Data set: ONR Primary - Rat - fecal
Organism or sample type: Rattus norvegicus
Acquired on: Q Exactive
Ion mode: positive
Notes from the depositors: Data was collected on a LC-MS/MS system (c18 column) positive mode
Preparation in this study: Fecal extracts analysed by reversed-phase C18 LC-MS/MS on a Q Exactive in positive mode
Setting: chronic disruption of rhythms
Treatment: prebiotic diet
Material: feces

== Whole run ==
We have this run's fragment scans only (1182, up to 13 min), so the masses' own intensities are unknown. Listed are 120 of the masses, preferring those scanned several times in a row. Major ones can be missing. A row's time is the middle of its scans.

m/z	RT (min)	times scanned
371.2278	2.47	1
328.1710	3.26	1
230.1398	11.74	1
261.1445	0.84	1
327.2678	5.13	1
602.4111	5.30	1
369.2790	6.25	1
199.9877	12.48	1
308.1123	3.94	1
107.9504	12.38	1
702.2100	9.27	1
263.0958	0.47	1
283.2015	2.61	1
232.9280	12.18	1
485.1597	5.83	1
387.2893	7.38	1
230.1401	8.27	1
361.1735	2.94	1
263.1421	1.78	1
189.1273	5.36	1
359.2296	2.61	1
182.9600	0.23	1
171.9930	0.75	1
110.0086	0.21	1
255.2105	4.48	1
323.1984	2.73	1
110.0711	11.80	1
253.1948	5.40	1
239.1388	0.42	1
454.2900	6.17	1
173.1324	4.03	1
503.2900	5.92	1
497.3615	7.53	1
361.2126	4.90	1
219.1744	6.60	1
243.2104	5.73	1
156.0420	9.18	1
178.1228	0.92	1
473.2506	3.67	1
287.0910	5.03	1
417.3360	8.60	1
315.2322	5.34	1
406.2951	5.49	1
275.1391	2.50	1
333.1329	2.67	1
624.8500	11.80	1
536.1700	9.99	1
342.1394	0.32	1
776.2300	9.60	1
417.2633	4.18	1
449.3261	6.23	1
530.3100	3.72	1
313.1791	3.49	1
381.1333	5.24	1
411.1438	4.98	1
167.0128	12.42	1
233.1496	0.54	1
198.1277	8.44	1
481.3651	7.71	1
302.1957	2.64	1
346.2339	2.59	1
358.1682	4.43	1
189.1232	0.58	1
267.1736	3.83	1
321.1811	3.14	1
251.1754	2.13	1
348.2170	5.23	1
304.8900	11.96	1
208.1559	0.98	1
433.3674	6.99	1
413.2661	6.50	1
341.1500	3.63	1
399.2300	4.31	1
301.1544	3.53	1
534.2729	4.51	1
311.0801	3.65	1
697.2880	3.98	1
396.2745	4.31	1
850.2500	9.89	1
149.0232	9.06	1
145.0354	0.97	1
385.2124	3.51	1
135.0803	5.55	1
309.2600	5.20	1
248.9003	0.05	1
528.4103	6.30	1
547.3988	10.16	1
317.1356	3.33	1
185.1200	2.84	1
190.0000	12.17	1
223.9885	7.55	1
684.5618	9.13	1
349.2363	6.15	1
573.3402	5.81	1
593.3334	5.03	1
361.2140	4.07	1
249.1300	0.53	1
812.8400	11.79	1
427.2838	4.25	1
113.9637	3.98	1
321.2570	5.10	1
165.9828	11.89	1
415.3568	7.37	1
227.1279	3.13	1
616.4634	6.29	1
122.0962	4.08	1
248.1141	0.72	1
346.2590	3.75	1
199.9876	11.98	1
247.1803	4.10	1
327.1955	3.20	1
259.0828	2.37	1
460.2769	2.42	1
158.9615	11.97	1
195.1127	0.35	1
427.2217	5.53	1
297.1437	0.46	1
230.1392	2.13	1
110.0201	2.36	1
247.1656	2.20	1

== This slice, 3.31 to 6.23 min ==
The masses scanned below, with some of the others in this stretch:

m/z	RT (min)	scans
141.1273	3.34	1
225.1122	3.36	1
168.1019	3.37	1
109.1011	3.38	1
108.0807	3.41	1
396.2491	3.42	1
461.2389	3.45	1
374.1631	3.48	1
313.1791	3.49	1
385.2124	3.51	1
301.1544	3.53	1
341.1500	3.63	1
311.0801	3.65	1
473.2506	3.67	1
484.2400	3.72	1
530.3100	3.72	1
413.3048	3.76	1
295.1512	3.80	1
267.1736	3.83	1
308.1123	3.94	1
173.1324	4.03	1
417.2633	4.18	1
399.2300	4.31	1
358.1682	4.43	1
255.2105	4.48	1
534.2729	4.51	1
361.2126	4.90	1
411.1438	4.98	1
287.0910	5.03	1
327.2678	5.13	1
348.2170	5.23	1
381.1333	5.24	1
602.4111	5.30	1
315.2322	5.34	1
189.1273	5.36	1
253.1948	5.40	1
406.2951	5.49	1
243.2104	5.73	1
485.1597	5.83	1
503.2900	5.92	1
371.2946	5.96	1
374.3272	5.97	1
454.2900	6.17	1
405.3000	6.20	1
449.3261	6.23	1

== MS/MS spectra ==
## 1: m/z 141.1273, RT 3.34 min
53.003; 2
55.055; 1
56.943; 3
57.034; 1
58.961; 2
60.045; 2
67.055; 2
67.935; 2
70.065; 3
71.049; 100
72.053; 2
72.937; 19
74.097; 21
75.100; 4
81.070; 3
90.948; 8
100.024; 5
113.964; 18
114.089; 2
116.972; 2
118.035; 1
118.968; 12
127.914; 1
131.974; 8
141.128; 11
Ion C9H17O+, likely [M+H]+ of C9H16O; structure open. Estimated probability 0.97. Likely class: Organooxygen compounds.
Possible structures for C9H16O [M+H]+ (probability): 3-nonen-2-one, CCCCCC=CC(C)=O, p=0.47; nona-1,3-dien-1-ol, CCCCCC=CC=CO, p=0.09; 6-methylocta-1,3-dien-1-ol, CCC(C)CC=CC=CO, p=0.07; 6-methyloct-3-en-2-one, CCC(C)CC=CC(C)=O, p=0.03; something else, p=0.34

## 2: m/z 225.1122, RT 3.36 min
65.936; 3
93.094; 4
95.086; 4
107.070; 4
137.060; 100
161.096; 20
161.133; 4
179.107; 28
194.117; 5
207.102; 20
Ion C12H17O4+, likely [M+H]+ of C12H16O4; structure open. Estimated probability 0.95.

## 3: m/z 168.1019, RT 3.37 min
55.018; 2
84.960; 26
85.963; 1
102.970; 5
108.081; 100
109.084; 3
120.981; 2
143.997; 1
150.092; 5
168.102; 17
Ion C9H14NO2+, likely [M+H]+ of C9H13NO2; structure open. Estimated probability 0.99.

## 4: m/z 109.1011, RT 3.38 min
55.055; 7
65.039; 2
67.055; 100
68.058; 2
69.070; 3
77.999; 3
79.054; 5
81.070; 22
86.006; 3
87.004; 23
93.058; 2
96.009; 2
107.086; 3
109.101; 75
The ion is C8H13+. Estimated probability 1.00.

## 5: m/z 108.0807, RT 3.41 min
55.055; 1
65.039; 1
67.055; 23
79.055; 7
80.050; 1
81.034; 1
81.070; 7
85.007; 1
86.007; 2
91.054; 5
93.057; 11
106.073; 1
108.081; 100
The ion is C7H10N+. Estimated probability 1.00.

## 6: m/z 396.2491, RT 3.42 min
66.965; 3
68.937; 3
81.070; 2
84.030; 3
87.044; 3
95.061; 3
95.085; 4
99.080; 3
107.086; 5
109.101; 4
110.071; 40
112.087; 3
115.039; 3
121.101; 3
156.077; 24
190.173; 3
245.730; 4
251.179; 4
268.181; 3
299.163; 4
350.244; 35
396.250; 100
Ion C20H34N3O5+, likely [M+H]+ of C20H33N3O5; structure open. Estimated probability 0.93. Likely class: Carboxylic acids and derivatives.
Possible structures for C20H33N3O5 [M+H]+ (probability): O=C(O)CCCCCCCCCCCCC(=O)NC(Cc1cnc[nH]1)C(=O)O (in silico), p=0.20; something else, p=0.80

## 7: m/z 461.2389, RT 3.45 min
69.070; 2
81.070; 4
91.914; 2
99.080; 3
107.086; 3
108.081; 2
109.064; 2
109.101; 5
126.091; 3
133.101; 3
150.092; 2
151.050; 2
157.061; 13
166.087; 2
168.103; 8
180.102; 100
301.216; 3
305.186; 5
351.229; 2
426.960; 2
Fragments with one fitting formula: 168.103 C9H14NO2+, 157.061 C6H9N2O3+. Formula candidates: C23H33N4O6+ 0.21.

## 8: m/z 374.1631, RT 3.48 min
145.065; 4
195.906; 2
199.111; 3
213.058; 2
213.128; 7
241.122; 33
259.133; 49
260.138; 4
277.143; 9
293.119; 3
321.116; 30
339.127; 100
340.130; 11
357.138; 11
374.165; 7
Ion C17H28NO6S+, likely [M+NH4]+ of C17H24O6S; structure open. Estimated probability 0.98.

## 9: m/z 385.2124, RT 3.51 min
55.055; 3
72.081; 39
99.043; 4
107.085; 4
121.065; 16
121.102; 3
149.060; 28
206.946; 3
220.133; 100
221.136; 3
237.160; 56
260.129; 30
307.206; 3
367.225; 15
The ion is C22H29N2O4+. Estimated probability 1.00.

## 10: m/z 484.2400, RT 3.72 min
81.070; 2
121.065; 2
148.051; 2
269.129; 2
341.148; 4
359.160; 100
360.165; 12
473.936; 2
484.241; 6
Unassigned.

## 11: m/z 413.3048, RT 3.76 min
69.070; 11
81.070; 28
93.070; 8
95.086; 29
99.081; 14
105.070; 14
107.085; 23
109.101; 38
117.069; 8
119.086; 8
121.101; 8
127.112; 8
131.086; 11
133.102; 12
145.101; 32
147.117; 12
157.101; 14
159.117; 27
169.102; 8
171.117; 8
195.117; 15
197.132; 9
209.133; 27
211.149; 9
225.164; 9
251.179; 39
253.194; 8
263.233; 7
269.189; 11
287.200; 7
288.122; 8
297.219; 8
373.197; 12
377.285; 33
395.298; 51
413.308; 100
Neutral losses: 2 H2O to 377.285. Ion C27H41O3+, likely [M+H-2H2O]+ of C27H44O5; structure open. Estimated probability 0.72. Likely class: Steroids and steroid derivatives.

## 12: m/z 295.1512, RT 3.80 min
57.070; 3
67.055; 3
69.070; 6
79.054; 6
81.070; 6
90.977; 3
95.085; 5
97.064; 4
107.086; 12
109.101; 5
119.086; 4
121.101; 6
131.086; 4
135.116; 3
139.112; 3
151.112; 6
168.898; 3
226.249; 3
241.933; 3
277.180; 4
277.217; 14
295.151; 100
Fragments with one fitting formula: 151.112 C10H15O+, 121.101 C9H13+, 107.086 C8H11+, 79.054 C6H7+, 69.070 C5H9+.

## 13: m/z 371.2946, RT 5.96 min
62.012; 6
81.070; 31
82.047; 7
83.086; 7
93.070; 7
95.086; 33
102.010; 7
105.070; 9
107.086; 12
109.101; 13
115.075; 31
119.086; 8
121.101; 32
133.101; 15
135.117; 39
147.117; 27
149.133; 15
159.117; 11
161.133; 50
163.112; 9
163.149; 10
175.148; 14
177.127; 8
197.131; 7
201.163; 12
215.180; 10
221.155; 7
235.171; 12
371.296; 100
[M+H-2H2O]+ of C25H42O4; probably Methyl Deoxycholate, COC(=O)CCC(C)C1CCC2C3CCC4CC(O)CCC4(C)C3CC(O)C12C or a near isomer. Estimated probability 0.80. Likely class: Steroids and steroid derivatives.
Possible structures (probability): Methyl Deoxycholate, COC(=O)CCC(C)C1CCC2C3CCC4CC(O)CCC4(C)C3CC(O)C12C as [M+H-2H2O]+, p=0.26; COC(=O)CCC(C)C1CCC2C3C(O)CC4CC(O)CCC4(C)C3CCC12C as [M+H-2H2O]+, p=0.06; COC(=O)CCC(C)C1CCC2C3CCC4C=CCCC4(C)C3CC(O)C12C as [M+H-H2O]+, p=0.05; COC(=O)CCC(C)C1CCC2C3CCC4CC(O)CCC4(C)C3C(O)CC12C as [M+H-2H2O]+, p=0.05; CC(CCC(=O)O)C1(C)CCC2C3C(O)CC4CC(O)CCC4(C)C3CCC21C as [M+H-2H2O]+, p=0.03; something else, p=0.55

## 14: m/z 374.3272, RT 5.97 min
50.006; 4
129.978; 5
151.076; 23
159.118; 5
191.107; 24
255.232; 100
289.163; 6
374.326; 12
Tentatively bis(2-hydroxyethyl)-methyl-(2-tetradecanoyloxyethyl)azanium, CCCCCCCCCCCCCC(=O)OCC[N+](C)(CCO)CCO or a related isomer (C21H44NO4, [M]+). This scan alone may not settle the call. Estimated probability 0.53.

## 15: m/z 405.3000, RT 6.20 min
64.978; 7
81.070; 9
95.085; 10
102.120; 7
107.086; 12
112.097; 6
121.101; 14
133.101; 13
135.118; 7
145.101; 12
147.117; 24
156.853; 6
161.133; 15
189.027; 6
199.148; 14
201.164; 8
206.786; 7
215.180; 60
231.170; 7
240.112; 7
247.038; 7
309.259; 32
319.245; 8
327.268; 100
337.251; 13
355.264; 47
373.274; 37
Neutral losses: CH4O to 373.274. Tentatively methyl (3alpha)-3-hydroxy-12-oxocholan-24-oate, COC(=O)CCC(C)C1CCC2C3CCC4CC(O)CCC4(C)C3CC(=O)C12C or a related isomer (C25H40O4, [M+H]+). Estimated probability 0.58. Likely class: Steroids and steroid derivatives.

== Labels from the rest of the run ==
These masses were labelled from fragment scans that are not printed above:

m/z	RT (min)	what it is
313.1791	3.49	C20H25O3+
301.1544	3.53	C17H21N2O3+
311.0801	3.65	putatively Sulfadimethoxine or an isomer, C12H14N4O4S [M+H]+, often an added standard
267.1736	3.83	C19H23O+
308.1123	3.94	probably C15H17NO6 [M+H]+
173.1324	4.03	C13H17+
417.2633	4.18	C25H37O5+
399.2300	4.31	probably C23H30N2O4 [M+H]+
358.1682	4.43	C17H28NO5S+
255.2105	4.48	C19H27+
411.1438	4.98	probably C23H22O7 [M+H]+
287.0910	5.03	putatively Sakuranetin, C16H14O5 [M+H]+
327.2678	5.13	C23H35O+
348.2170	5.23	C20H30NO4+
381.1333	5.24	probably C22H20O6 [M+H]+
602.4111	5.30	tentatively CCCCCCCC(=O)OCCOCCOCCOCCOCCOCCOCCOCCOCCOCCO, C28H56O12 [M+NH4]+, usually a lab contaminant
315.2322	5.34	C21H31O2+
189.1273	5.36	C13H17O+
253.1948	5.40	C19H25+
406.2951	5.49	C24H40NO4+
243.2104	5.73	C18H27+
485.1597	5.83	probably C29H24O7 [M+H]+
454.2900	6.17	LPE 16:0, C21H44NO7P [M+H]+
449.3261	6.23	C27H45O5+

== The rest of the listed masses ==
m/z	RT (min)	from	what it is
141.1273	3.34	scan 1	probably C9H16O [M+H]+
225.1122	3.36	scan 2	probably C12H16O4 [M+H]+
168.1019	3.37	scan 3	probably C9H13NO2 [M+H]+
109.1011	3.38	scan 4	C8H13+
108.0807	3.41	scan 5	C7H10N+
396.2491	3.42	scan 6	probably C20H33N3O5 [M+H]+
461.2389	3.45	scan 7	not assigned
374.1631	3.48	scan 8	probably C17H24O6S [M+NH4]+
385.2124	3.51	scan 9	C22H29N2O4+
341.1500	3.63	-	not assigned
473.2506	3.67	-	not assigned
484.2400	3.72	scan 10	not assigned
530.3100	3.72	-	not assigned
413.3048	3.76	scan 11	probably C27H44O5 [M+H-2H2O]+
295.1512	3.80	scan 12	not assigned
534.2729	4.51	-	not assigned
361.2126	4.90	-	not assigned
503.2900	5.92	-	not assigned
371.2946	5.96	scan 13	likely Methyl Deoxycholate or an isomer, C25H42O4 [M+H-2H2O]+
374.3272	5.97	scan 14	tentatively bis(2-hydroxyethyl)-methyl-(2-tetradecanoyloxyethyl)azanium or an isomer, C21H44NO4 [M]+, usually a lab contaminant
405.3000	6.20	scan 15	tentatively methyl (3alpha)-3-hydroxy-12-oxocholan-24-oate or an isomer, C25H40O4 [M+H]+